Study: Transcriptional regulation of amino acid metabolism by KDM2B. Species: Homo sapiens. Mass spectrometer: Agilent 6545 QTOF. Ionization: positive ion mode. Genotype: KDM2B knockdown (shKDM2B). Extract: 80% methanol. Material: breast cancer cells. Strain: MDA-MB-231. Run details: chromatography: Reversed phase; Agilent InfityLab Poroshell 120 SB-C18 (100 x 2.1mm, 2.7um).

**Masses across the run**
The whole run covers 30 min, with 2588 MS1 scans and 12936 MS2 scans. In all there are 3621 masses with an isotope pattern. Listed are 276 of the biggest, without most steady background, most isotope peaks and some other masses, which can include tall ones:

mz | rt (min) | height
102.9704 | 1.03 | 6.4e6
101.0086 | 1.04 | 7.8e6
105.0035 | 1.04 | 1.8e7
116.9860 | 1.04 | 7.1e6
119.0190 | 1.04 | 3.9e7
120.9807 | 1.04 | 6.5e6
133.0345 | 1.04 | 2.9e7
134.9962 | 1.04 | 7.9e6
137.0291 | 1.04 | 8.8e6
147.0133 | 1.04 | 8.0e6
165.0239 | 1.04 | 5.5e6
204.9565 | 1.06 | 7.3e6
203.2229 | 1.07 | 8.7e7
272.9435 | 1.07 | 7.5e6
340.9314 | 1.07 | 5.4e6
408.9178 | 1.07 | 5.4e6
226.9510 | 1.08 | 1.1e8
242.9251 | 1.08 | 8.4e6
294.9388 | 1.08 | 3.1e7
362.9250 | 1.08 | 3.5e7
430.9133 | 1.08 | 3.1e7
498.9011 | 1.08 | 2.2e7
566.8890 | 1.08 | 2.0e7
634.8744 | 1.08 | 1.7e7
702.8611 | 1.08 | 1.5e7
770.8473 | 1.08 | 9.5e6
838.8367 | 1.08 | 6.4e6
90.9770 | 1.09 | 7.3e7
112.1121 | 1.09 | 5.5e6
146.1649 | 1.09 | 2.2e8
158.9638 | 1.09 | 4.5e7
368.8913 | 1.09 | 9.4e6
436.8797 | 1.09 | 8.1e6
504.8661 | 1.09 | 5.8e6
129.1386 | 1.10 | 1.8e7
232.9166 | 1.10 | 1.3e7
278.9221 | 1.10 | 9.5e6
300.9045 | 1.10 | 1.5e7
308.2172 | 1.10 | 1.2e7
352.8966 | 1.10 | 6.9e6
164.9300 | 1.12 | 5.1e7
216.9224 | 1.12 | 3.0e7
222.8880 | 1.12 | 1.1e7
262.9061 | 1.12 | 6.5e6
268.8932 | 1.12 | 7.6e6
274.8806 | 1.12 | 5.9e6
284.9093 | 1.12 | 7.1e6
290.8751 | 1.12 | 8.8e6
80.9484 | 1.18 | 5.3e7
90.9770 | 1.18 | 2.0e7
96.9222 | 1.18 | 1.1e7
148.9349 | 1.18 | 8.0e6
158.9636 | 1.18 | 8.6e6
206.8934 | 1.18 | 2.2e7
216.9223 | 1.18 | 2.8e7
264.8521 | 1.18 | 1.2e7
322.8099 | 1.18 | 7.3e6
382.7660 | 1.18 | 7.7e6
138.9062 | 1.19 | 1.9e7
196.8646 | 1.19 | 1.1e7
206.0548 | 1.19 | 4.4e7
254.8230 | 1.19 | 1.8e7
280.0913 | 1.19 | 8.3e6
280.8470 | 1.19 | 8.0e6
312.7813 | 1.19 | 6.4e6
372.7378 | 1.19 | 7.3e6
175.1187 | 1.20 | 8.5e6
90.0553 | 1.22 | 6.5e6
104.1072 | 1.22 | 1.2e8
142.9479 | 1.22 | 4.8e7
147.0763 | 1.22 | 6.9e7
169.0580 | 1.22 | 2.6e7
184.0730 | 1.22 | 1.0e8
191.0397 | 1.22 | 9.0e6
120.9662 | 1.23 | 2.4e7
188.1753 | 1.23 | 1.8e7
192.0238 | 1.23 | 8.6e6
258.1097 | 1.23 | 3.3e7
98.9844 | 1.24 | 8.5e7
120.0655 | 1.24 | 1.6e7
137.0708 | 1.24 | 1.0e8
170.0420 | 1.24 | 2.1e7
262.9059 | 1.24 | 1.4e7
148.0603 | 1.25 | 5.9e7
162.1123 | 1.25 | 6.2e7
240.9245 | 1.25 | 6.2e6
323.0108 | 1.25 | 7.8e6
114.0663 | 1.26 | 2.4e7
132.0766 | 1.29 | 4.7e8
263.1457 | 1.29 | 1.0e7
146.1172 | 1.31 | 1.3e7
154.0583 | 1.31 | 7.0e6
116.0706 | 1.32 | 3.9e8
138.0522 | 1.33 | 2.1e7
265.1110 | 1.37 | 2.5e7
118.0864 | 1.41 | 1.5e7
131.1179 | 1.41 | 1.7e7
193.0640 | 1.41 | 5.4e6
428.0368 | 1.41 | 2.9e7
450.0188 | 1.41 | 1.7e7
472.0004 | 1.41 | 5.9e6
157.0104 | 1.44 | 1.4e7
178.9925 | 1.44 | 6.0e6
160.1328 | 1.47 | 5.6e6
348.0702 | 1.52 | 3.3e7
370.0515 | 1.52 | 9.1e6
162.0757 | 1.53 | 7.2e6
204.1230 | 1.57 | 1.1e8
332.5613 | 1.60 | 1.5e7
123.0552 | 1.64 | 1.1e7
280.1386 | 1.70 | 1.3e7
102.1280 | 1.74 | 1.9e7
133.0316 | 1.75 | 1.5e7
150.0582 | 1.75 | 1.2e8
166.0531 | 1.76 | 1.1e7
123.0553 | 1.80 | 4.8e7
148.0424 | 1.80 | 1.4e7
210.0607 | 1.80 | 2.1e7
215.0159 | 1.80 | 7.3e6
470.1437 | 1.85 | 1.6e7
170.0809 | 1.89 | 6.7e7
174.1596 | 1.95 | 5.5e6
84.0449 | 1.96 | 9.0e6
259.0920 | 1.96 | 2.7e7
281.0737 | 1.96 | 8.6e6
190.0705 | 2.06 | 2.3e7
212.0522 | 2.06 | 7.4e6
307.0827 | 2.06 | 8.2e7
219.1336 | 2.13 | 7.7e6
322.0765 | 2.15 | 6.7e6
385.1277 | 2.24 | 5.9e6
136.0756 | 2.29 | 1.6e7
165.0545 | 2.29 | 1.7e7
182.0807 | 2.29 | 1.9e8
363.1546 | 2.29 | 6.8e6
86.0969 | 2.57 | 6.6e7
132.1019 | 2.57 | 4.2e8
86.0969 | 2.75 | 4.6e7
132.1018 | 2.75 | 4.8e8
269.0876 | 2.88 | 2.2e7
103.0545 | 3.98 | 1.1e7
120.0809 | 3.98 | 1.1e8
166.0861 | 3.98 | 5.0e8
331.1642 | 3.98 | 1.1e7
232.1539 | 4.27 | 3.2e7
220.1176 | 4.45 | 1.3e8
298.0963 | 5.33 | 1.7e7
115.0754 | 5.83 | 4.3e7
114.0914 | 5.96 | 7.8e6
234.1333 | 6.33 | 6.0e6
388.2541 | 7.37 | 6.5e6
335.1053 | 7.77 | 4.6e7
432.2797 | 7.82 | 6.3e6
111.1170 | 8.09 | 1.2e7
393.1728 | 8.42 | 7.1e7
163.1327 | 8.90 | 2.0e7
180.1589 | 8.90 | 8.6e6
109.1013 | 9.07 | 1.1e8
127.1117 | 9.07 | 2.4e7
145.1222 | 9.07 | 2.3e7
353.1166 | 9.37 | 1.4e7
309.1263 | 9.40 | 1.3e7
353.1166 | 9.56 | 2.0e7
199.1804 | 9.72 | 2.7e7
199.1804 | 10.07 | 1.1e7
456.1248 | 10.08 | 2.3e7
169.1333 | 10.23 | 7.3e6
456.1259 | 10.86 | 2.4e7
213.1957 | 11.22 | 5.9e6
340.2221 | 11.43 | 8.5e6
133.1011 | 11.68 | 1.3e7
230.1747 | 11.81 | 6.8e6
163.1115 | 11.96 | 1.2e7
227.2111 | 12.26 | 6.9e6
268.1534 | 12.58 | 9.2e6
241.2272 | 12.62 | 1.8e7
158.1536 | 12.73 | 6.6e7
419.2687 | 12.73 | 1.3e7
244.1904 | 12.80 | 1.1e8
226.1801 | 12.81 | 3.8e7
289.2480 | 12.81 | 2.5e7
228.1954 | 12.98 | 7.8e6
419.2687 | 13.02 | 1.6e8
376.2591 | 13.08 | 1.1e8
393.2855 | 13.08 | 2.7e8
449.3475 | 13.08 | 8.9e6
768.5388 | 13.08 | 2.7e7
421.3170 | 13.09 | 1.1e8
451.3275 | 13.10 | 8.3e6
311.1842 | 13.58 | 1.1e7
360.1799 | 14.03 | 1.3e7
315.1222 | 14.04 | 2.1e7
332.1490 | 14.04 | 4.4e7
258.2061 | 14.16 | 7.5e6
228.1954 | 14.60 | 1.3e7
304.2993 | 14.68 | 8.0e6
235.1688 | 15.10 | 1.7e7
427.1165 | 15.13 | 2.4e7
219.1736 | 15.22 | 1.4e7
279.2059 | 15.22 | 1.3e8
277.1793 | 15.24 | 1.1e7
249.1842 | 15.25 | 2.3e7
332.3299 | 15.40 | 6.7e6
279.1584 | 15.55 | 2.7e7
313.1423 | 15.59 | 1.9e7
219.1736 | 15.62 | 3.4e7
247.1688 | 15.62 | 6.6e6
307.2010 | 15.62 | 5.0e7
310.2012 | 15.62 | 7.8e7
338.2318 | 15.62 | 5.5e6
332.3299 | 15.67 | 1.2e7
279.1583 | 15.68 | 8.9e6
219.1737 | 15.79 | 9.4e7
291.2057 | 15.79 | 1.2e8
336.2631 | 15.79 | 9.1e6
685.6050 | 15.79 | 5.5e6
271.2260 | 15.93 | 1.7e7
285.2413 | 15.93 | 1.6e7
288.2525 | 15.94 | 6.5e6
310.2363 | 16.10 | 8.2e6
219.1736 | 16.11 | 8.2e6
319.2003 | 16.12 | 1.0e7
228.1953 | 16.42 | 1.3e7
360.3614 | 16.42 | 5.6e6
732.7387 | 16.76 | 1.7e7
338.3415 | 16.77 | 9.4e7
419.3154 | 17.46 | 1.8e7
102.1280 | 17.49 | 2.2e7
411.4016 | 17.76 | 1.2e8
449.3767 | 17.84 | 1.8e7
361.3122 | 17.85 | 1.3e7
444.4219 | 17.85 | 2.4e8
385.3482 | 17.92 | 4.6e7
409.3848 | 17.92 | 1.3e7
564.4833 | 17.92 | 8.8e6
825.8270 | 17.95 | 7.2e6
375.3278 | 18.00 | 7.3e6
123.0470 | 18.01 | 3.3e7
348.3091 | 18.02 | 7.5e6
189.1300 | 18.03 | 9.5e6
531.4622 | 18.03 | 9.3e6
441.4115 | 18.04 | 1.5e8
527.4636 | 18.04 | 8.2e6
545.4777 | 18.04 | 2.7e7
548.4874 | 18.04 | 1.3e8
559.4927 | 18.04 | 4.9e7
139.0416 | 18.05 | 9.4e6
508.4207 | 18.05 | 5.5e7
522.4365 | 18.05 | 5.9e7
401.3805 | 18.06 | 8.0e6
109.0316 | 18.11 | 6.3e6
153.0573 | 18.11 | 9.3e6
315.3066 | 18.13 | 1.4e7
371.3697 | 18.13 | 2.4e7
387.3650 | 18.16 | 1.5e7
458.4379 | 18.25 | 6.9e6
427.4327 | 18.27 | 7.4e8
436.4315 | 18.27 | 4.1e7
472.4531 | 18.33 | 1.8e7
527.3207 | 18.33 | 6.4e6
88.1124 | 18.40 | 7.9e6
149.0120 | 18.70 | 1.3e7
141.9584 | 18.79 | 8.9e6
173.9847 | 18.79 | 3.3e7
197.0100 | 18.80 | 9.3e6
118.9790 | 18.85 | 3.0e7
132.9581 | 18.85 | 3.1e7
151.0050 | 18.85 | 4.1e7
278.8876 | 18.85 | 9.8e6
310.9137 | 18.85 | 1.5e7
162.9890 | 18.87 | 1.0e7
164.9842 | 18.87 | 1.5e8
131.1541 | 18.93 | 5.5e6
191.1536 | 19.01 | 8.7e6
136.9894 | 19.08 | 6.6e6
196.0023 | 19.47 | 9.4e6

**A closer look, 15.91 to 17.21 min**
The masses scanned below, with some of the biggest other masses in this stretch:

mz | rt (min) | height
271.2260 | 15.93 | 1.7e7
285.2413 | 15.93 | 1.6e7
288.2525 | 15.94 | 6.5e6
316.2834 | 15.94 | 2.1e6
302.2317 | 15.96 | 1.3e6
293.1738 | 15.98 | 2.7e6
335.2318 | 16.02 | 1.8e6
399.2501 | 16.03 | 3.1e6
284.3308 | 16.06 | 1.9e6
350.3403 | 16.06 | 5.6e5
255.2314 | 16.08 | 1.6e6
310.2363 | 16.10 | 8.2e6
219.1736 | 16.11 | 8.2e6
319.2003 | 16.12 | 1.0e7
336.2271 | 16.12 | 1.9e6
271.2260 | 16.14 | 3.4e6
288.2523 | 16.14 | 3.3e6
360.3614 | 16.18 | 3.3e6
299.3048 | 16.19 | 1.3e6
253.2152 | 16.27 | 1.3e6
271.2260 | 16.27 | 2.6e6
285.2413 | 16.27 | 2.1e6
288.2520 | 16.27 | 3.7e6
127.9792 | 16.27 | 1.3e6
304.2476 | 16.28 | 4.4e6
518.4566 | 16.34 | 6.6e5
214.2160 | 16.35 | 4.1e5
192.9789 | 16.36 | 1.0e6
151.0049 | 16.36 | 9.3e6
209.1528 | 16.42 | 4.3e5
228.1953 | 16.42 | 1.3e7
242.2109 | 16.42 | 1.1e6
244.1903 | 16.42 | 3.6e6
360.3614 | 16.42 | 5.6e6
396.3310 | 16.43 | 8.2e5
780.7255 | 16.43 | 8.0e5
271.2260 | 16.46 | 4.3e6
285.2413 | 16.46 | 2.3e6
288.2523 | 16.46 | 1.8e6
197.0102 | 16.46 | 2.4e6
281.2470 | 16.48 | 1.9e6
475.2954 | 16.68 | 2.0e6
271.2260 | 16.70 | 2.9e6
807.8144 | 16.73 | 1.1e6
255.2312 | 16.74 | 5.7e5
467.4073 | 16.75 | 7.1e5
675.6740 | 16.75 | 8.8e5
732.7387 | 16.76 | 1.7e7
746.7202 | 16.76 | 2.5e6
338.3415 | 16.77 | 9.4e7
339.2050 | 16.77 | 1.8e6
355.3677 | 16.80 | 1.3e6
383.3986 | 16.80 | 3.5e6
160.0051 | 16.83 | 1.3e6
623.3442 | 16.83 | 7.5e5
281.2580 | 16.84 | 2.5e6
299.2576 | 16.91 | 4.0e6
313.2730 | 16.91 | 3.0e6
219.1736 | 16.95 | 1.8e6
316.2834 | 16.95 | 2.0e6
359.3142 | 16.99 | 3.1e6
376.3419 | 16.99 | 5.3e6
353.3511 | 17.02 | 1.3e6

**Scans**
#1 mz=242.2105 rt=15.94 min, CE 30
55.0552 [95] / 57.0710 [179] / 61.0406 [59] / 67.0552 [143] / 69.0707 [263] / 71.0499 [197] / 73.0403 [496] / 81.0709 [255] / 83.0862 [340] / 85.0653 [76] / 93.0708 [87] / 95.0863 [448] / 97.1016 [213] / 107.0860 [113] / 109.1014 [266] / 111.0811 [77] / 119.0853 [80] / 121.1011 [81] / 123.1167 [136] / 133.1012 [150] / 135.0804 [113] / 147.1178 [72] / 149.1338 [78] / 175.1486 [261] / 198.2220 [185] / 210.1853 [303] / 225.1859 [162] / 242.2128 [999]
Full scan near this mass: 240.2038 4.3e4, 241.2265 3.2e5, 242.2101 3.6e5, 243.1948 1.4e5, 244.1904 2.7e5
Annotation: C14H28NO2+; most likely C14H27NO2 as [M+H]+. No structure assigned.
Structure candidates for C14H27NO2 [M+H]+, most likely first: 0.23 methyl (Z)-13-aminotridec-8-enoate, COC(=O)CCCCCCC=CCCCCN | 0.77 none of these
Peaks: 55.0552 C4H7+ | 57.0710 C4H9+ | 67.0552 C5H7+ | 69.0707 C5H9+ | 71.0499 C4H7O+ | 81.0709 C6H9+ | 83.0862 C6H11+ | 85.0653 C5H9O+ | 93.0708 C7H9+ | 95.0863 C7H11+ | 97.1016 C7H13+ | 107.0860 C8H11+ | 109.1014 C8H13+ | 111.0811 C7H11O+ | 119.0853 C9H11+ | 121.1011 C9H13+ | 123.1167 C9H15+ | 133.1012 C10H13+ | 147.1178 C11H15+ | 149.1338 C11H17+ | 175.1486 C13H19+ | 198.2220 C13H28N+ (CO2 lost) | 210.1853 C13H24NO+ (CH4O lost) | 225.1859 C14H25O2+ (NH3 lost) | 242.2128 precursor

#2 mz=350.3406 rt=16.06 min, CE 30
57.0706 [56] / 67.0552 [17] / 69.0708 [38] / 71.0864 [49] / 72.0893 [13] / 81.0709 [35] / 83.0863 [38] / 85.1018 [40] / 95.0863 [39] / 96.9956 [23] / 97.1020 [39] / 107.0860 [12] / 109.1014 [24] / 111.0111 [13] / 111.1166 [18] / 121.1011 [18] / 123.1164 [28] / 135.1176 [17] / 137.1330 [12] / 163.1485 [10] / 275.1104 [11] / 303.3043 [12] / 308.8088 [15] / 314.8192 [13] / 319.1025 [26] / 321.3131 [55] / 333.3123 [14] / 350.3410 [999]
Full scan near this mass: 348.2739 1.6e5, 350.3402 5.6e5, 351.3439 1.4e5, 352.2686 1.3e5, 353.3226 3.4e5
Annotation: The ion is C23H44NO+.
Peaks: 57.0706 C4H9+ | 67.0552 C5H7+ | 69.0708 C5H9+ | 71.0864 C5H11+ | 81.0709 C6H9+ | 83.0863 C6H11+ | 85.1018 C6H13+ | 95.0863 C7H11+ | 97.1020 C7H13+ | 107.0860 C8H11+ | 109.1014 C8H13+ | 111.1166 C8H15+ | 121.1011 C9H13+ | 123.1164 C9H15+ | 135.1176 C10H15+ | 137.1330 C10H17+ | 163.1485 C12H19+ | 350.3410 precursor

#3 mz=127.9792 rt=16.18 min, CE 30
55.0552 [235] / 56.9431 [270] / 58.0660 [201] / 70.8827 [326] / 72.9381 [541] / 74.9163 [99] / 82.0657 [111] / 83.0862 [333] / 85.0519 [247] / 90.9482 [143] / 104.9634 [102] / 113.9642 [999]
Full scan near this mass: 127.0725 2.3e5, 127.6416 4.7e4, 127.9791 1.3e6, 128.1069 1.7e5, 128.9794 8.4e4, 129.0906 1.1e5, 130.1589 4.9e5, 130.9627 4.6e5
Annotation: Reads as inorganic or metal-containing ion.

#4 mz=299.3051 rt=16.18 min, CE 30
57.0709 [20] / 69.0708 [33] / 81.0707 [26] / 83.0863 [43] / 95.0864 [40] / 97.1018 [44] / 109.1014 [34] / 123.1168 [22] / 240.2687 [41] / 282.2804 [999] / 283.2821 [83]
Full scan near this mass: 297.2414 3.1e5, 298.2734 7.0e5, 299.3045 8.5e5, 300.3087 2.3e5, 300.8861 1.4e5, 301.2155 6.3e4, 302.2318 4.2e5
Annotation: [M+H]+ of C18H38N2O; a weak lead is N-(2-aminoethyl)hexadecanamide, CCCCCCCCCCCCCCCC(=O)NCCN or something close to it.
Peaks: 83.0863 C6H11+ | 97.1018 C7H13+ | 240.2687 C16H34N+ (C2H5NO lost) | 282.2804 C18H36NO+ (NH3 lost)

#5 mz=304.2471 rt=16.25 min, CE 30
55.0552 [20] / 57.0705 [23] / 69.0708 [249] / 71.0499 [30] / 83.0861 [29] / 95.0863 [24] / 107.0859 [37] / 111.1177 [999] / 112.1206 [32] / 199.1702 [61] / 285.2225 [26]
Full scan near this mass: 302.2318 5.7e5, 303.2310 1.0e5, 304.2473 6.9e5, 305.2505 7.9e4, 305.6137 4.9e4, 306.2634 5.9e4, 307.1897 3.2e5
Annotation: [M+NH4]+ of C16H30O4, probably 2,2,4-Trimethyl-1,3-pentadienol diisobutyrate, CC(C)C(=O)OCC(C)(C)C(OC(=O)C(C)C)C(C)C. Class: Carboxylic acids and derivatives.
Structure candidates for C16H30O4 [M+NH4]+, most likely first: 0.85 2,2,4-Trimethyl-1,3-pentadienol diisobutyrate, CC(C)C(=O)OCC(C)(C)C(OC(=O)C(C)C)C(C)C | 0.04 (3-butanoyloxy-2,2,4-trimethylpentyl) butanoate, CCCC(=O)OCC(C)(C)C(OC(=O)CCC)C(C)C | 0.11 none of these
Peaks: 69.0708 C5H9+ | 111.1177 C8H15+ | 199.1702 C12H23O2+

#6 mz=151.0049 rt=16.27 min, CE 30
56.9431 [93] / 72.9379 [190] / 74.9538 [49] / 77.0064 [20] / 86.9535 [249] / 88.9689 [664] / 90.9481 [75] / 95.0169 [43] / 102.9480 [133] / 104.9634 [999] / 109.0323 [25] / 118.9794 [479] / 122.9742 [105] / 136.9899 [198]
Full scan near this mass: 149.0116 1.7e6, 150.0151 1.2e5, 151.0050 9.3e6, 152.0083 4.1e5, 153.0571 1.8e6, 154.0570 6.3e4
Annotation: Reads as inorganic or metal-containing ion.

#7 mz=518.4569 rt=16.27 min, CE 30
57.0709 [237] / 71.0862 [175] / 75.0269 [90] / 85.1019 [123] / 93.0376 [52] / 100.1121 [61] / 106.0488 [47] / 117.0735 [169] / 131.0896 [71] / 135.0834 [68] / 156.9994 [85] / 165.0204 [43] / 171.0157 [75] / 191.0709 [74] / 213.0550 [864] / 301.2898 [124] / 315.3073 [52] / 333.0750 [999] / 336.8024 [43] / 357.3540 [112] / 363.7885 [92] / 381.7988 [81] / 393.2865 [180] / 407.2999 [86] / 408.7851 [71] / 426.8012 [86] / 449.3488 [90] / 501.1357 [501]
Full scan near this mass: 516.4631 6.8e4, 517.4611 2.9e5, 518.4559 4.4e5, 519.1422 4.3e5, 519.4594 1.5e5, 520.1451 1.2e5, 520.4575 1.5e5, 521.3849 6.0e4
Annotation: Low-mass fragments fit 100.1121 C6H14N+, 85.1019 C6H13+, 71.0862 C5H11+. No confident formula. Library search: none.

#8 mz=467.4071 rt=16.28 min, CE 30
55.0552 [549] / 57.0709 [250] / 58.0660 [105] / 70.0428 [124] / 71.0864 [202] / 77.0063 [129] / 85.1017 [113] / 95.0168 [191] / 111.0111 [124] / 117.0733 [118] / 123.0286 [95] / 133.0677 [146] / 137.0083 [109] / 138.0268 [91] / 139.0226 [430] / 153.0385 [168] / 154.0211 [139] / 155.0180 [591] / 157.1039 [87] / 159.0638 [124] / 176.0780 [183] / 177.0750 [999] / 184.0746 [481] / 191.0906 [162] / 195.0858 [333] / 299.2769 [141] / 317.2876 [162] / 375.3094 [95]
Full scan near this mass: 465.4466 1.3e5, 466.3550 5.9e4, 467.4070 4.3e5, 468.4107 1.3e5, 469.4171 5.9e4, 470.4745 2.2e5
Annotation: Low-mass fragments fit 85.1017 C6H13+, 71.0864 C5H11+, 58.0660 C3H8N+. No confident formula. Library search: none.

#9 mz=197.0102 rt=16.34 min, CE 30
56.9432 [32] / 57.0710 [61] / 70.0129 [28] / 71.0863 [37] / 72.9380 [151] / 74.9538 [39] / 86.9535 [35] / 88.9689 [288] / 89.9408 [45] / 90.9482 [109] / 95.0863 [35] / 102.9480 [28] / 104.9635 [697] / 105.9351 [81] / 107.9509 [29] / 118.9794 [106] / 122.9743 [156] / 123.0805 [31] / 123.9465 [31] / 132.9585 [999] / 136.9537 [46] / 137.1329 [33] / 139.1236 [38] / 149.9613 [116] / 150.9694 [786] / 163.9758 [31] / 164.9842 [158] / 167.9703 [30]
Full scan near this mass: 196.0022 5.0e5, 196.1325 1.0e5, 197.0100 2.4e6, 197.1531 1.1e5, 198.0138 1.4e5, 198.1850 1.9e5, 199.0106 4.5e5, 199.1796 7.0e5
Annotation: Reads as inorganic or metal-containing ion.

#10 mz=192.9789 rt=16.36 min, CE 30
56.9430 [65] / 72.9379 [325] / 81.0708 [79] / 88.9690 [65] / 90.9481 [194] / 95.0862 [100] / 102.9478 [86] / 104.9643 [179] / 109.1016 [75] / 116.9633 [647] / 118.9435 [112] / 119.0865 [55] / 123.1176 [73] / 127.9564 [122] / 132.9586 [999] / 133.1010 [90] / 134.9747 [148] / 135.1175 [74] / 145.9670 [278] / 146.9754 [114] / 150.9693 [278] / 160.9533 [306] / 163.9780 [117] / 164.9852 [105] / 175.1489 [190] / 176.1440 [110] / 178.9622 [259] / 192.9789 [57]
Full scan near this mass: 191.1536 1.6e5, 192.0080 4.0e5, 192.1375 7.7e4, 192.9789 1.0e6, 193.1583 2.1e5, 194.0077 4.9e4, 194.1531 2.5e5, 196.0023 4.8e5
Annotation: Reads as inorganic or metal-containing ion.

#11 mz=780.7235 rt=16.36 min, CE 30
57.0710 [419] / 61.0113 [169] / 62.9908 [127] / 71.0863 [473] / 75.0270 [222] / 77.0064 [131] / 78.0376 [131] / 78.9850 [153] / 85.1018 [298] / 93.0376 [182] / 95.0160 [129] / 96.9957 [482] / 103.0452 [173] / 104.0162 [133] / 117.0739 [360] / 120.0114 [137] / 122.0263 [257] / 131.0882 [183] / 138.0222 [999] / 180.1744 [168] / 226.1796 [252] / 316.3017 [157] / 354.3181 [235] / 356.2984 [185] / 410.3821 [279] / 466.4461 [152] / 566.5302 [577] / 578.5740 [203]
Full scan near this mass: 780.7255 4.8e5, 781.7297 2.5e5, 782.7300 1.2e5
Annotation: Low-mass fragments fit 85.1018 C6H13+, 71.0863 C5H11+. No confident formula. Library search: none.

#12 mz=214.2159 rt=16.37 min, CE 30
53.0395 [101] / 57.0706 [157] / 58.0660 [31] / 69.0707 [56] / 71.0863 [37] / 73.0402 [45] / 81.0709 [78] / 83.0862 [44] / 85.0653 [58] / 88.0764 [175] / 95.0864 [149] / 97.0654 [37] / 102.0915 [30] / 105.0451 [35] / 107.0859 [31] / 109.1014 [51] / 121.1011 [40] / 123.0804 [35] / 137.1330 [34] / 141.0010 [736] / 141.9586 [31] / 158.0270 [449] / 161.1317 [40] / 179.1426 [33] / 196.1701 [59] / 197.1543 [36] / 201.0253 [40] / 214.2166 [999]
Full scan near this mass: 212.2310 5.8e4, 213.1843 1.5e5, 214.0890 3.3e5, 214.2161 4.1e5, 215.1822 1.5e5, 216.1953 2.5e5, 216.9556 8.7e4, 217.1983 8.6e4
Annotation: Best ion formula, uncertain: C13H28NO+. The call may need more than this one scan.

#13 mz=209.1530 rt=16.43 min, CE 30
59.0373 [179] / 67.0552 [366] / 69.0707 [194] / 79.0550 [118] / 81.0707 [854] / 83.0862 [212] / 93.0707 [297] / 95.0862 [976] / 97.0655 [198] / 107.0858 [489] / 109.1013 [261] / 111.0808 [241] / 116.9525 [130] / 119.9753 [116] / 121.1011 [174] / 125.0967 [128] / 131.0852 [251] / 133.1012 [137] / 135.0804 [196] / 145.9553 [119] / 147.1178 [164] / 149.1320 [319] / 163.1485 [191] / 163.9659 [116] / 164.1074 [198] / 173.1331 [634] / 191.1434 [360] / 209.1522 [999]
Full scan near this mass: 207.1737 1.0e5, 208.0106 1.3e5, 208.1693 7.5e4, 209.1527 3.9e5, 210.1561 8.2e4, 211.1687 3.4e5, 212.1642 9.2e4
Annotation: Losses from the precursor: H2O to 191.1434, 2 H2O to 173.1331, CH2O2 to 163.1485, C2H4O2 to 149.1320. Low-mass fragments fit 164.1074 C10H14NO+, 163.1485 C12H19+, 147.1178 C11H15+, 133.1012 C10H13+, 125.0967 C8H13O+, 121.1011 C9H13+, 111.0808 C7H11O+, 109.1013 C8H13+, 107.0858 C8H11+, 97.0655 C6H9O+, 95.0862 C7H11+, 93.0707 C7H9+, 83.0862 C6H11+, 81.0707 C6H9+, 79.0550 C6H7+, 69.0707 C5H9+, 67.0552 C5H7+. No confident formula. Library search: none.

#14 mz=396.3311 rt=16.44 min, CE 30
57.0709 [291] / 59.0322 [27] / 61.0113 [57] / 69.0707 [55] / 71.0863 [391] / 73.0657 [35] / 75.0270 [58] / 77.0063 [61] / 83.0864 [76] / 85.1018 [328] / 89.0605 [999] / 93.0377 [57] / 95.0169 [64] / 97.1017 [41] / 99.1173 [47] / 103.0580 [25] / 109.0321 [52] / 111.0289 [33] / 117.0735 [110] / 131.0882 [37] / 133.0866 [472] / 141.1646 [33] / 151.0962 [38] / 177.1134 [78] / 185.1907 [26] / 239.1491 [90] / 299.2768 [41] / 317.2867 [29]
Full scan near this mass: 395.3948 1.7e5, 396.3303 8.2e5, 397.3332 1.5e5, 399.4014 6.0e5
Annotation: C20H46NO6+; most likely C20H42O6 as [M+NH4]+. No structure assigned. Class: Organooxygen compounds.
Structure candidates for C20H42O6 [M+NH4]+, most likely first: 0.52 2-[2-[2-[2-(2-decoxyethoxy)ethoxy]ethoxy]ethoxy]ethanol, CCCCCCCCCCOCCOCCOCCOCCOCCO | 0.06 CCCCC(C)CCCCOCCOCCOCCOCCOCCO | 0.05 CCCCCCC(C)CCOCCOCCOCCOCCOCCO | 0.04 CC(C)CCCCCCCOCCOCCOCCOCCOCCO | 0.04 CCCCCC(C)CCCOCCOCCOCCOCCOCCO | 0.29 none of these
Peaks: 57.0709 C4H9+ | 69.0707 C5H9+ | 71.0863 C5H11+ | 83.0864 C6H11+ | 85.1018 C6H13+ | 89.0605 C4H9O2+ | 97.1017 C7H13+ | 99.1173 C7H15+ | 133.0866 C6H13O3+ | 177.1134 C8H17O4+ | 239.1491 C10H23O6+

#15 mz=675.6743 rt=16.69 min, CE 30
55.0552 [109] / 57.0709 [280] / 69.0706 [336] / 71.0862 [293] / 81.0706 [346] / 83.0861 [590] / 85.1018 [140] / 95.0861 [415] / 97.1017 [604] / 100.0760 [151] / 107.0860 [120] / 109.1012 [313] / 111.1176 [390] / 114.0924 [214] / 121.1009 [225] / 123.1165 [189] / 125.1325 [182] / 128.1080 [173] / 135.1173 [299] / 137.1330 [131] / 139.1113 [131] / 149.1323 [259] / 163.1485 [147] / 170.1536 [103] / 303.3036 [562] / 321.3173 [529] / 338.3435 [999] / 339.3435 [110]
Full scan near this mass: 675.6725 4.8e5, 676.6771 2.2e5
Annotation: The ion is C44H87N2O2+.
Peaks: 55.0552 C4H7+ | 57.0709 C4H9+ | 69.0706 C5H9+ | 71.0862 C5H11+ | 81.0706 C6H9+ | 83.0861 C6H11+ | 85.1018 C6H13+ | 95.0861 C7H11+ | 97.1017 C7H13+ | 100.0760 C5H10NO+ | 107.0860 C8H11+ | 109.1012 C8H13+ | 111.1176 C8H15+ | 114.0924 C6H12NO+ | 121.1009 C9H13+ | 123.1165 C9H15+ | 125.1325 C9H17+ | 128.1080 C7H14NO+ | 135.1173 C10H15+ | 137.1330 C10H17+ | 139.1113 C9H15O+ | 149.1323 C11H17+ | 163.1485 C12H19+ | 170.1536 C10H20NO+ | 321.3173 C22H41O+ | 338.3435 C22H44NO+

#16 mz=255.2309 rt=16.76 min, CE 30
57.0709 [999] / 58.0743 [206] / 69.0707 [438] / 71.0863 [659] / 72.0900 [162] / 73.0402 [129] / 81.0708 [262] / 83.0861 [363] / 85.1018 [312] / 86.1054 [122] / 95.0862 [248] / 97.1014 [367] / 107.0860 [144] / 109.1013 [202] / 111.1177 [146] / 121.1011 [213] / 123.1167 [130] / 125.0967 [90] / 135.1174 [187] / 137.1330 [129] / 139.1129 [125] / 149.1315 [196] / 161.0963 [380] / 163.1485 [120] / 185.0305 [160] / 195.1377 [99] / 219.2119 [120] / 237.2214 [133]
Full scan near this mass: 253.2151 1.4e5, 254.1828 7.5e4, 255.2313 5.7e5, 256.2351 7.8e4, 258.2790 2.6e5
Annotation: The ion is C16H31O2+.
Peaks: 57.0709 C4H9+ | 69.0707 C5H9+ | 71.0863 C5H11+ | 81.0708 C6H9+ | 83.0861 C6H11+ | 85.1018 C6H13+ | 95.0862 C7H11+ | 97.1014 C7H13+ | 107.0860 C8H11+ | 109.1013 C8H13+ | 111.1177 C8H15+ | 121.1011 C9H13+ | 123.1167 C9H15+ | 125.0967 C8H13O+ | 135.1174 C10H15+ | 137.1330 C10H17+ | 139.1129 C9H15O+ | 219.2119 C16H27+ (2 H2O lost) | 237.2214 C16H29O+ (H2O lost)

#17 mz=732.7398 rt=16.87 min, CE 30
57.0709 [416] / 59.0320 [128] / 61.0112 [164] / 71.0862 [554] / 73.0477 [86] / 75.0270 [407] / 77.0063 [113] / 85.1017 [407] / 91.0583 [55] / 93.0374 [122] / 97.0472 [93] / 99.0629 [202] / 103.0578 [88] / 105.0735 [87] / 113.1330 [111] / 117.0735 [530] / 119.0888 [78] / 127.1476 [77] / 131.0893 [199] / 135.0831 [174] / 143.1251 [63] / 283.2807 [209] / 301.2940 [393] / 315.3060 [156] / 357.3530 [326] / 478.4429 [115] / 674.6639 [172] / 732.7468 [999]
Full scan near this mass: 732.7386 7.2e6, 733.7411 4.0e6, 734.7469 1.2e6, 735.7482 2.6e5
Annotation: Low-mass fragments fit 113.1330 C8H17+, 85.1017 C6H13+, 71.0862 C5H11+. No confident formula. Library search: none.

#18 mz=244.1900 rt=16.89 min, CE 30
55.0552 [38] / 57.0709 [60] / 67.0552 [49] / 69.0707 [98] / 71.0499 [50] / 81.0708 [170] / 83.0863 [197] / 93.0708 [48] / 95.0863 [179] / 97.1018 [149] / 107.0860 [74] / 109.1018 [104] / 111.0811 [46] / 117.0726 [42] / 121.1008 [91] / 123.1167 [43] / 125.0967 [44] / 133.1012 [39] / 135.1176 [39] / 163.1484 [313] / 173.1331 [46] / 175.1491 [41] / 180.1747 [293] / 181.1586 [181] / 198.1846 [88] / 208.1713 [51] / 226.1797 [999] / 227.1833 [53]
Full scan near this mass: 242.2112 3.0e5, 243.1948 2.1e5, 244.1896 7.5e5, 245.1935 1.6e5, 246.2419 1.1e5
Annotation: C13H26NO3+; most likely C13H25NO3 as [M+H]+. No structure assigned. Class: Fatty Acyls.
Structure candidates for C13H25NO3 [M+H]+, most likely first: 0.21 13-amino-13-oxotridecanoic acid, NC(=O)CCCCCCCCCCCC(=O)O (in silico) | 0.79 none of these
Peaks: 57.0709 C4H9+ | 67.0552 C5H7+ | 69.0707 C5H9+ | 71.0499 C4H7O+ | 81.0708 C6H9+ | 83.0863 C6H11+ | 93.0708 C7H9+ | 95.0863 C7H11+ | 97.1018 C7H13+ | 107.0860 C8H11+ | 109.1018 C8H13+ | 111.0811 C7H11O+ | 121.1008 C9H13+ | 123.1167 C9H15+ | 125.0967 C8H13O+ | 163.1484 C12H19+ | 173.1331 C13H17+ | 180.1747 C12H22N+ (CH2O2 + H2O lost) | 181.1586 C12H21O+ (CH5NO2 lost)

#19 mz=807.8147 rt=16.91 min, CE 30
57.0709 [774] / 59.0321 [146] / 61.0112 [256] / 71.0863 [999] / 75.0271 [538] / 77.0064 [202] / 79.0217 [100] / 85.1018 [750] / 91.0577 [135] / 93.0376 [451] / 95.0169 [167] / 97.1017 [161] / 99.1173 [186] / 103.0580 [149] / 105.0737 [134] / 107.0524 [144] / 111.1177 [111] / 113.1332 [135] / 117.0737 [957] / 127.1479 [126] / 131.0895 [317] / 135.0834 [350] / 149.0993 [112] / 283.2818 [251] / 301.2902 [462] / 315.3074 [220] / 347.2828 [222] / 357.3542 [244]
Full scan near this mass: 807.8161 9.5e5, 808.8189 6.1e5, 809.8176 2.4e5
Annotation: Low-mass fragments fit 127.1479 C9H19+, 113.1332 C8H17+, 111.1177 C8H15+, 99.1173 C7H15+, 97.1017 C7H13+, 85.1018 C6H13+, 71.0863 C5H11+. No confident formula. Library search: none.

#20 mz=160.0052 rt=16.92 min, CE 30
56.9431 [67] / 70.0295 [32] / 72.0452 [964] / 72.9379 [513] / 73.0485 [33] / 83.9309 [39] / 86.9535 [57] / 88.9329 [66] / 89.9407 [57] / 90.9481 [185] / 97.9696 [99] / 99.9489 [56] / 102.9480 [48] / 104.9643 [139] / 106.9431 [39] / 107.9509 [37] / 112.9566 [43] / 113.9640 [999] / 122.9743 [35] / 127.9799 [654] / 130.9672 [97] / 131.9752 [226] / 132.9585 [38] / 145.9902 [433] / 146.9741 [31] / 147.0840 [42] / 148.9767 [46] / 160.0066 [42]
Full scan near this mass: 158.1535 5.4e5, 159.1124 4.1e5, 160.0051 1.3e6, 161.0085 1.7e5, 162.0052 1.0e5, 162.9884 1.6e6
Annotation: Reads as inorganic or metal-containing ion.

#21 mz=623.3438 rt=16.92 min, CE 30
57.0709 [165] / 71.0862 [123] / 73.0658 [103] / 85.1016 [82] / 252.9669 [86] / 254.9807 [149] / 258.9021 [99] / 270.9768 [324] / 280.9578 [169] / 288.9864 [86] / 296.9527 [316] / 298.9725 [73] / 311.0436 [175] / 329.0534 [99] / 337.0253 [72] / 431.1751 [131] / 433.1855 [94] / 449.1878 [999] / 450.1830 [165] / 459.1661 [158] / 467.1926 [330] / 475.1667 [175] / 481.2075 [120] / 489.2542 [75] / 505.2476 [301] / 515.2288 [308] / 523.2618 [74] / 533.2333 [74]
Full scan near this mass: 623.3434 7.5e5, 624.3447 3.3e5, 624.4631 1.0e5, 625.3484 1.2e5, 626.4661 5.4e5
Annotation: Low-mass fragments fit 85.1016 C6H13+, 71.0862 C5H11+. No confident formula. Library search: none.

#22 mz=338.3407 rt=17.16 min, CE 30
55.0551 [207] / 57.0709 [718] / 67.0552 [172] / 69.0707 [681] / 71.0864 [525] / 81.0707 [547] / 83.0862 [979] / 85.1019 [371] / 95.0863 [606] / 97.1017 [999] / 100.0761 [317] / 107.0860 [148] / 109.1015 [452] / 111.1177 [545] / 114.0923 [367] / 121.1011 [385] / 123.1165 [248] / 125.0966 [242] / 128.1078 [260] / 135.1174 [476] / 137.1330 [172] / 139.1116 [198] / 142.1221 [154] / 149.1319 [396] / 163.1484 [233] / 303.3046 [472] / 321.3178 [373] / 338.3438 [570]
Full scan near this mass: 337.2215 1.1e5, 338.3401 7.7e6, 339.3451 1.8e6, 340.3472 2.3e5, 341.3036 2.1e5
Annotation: C22H44NO+; most likely C22H43NO as [M+H]+. No structure assigned. Class: Fatty Acyls.
Peaks: 55.0551 C4H7+ | 57.0709 C4H9+ | 67.0552 C5H7+ | 69.0707 C5H9+ | 71.0864 C5H11+ | 81.0707 C6H9+ | 83.0862 C6H11+ | 85.1019 C6H13+ | 95.0863 C7H11+ | 97.1017 C7H13+ | 100.0761 C5H10NO+ | 107.0860 C8H11+ | 109.1015 C8H13+ | 111.1177 C8H15+ | 114.0923 C6H12NO+ | 121.1011 C9H13+ | 123.1165 C9H15+ | 125.0966 C8H13O+ | 128.1078 C7H14NO+ | 135.1174 C10H15+ | 137.1330 C10H17+ | 139.1116 C9H15O+ | 163.1484 C12H19+ | 303.3046 C22H39+ (H2O + NH3 lost) | 338.3438 precursor

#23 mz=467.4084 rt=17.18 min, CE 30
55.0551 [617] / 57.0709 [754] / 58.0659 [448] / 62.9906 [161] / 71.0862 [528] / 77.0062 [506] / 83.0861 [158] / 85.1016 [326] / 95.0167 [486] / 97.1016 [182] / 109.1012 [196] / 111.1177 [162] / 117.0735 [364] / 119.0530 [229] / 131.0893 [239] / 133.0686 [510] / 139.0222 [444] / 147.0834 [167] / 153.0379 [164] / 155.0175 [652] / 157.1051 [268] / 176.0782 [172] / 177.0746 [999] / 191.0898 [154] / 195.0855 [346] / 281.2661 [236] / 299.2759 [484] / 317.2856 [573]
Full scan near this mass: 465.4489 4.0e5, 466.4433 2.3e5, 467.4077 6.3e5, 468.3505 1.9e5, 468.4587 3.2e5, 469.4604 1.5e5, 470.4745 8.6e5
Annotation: Low-mass fragments fit 111.1177 C8H15+, 109.1012 C8H13+, 97.1016 C7H13+, 85.1016 C6H13+, 83.0861 C6H11+, 71.0862 C5H11+, 58.0659 C3H8N+, 55.0551 C4H7+. No confident formula. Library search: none.

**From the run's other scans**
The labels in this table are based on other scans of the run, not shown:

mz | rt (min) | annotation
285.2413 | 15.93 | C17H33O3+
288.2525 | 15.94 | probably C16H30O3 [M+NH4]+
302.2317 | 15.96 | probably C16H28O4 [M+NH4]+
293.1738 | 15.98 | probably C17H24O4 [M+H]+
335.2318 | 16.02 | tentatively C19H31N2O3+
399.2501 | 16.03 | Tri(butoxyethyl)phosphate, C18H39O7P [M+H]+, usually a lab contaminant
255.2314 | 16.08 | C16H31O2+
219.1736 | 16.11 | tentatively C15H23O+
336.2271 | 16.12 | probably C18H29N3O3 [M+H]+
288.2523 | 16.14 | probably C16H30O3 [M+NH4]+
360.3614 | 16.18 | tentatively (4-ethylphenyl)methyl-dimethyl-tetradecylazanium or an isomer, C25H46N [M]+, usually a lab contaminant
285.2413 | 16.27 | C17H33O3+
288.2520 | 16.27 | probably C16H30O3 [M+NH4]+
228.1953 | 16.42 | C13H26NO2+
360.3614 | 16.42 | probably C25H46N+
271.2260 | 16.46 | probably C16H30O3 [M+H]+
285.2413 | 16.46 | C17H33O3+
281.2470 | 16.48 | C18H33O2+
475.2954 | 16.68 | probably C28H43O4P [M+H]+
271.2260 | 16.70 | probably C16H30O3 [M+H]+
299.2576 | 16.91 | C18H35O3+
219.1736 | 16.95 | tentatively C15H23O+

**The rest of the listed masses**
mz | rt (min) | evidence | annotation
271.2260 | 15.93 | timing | probably [M+H]+ of the molecule that gives 288.2525 (C16H30O3)
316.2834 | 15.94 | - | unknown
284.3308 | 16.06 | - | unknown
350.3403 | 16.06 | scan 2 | C23H44NO+
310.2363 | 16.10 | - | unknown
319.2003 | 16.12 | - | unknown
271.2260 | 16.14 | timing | probably [M+H]+ of the molecule that gives 288.2523 (C16H30O3)
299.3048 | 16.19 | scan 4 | tentatively N-(2-aminoethyl)hexadecanamide or an isomer, C18H38N2O [M+H]+, usually a lab contaminant
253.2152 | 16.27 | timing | probably [M+H-H2O]+ of the molecule that gives 288.2520 (C16H30O3)
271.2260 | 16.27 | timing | probably [M+H]+ of the molecule that gives 288.2520 (C16H30O3)
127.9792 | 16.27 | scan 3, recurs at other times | probably an inorganic or metal-containing ion (perhaps background, or a peak's tail)
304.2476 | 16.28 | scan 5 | likely 2,2,4-Trimethyl-1,3-pentadienol diisobutyrate, C16H30O4 [M+NH4]+, usually a lab contaminant
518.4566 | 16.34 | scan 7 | unknown
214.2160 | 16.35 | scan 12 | tentatively C13H28NO+
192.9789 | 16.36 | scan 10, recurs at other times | probably an inorganic or metal-containing ion (perhaps background, or a peak's tail)
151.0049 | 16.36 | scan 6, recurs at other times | probably an inorganic or metal-containing ion (perhaps background, or a peak's tail)
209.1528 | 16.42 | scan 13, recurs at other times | unknown (perhaps background, or a peak's tail)
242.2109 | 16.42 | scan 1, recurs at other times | probably C14H27NO2 [M+H]+ (perhaps background, or a peak's tail)
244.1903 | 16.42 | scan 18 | probably C13H25NO3 [M+H]+
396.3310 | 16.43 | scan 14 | probably C20H42O6 [M+NH4]+
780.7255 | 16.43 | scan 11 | unknown
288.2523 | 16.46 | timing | probably [M+NH4]+ of the molecule that gives 271.2260 (C16H30O3)
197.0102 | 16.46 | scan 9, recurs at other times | probably an inorganic or metal-containing ion (perhaps background, or a peak's tail)
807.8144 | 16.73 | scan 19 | unknown
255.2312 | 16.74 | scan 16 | C16H31O2+
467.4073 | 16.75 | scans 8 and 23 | unknown
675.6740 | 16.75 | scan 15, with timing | probably [2M+H]+ of the molecule that gives 338.3415 (C22H43NO)
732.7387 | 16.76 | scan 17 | unknown
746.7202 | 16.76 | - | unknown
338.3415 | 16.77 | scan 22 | probably C22H43NO [M+H]+
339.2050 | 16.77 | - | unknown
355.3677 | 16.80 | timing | probably [M+NH4]+ of the molecule that gives 338.3415 (C22H43NO)
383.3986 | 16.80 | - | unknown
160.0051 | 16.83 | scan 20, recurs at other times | probably an inorganic or metal-containing ion (perhaps background, or a peak's tail)
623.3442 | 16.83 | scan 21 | unknown
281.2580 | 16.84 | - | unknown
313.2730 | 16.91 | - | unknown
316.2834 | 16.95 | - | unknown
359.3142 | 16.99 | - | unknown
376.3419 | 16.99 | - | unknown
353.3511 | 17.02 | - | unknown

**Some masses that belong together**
- At 15.94 min, 2 masses probably come from one molecule, C16H30O3: 288.2525 [M+NH4]+ and 271.2260 [M+H]+.
- At 16.14 min, 2 masses probably come from one molecule, C16H30O3: 288.2523 [M+NH4]+ and 271.2260 [M+H]+.
- At 16.27 min, 3 masses probably come from one molecule, C16H30O3: 288.2520 [M+NH4]+, 271.2260 [M+H]+ and 253.2152 [M+H-H2O]+.
- At 16.46 min, 2 masses probably come from one molecule, C16H30O3: 271.2260 [M+H]+ and 288.2523 [M+NH4]+.
- At 16.77 min, 3 masses probably come from one molecule, C22H43NO: 338.3415 [M+H]+, 355.3677 [M+NH4]+ and 675.6740 [2M+H]+.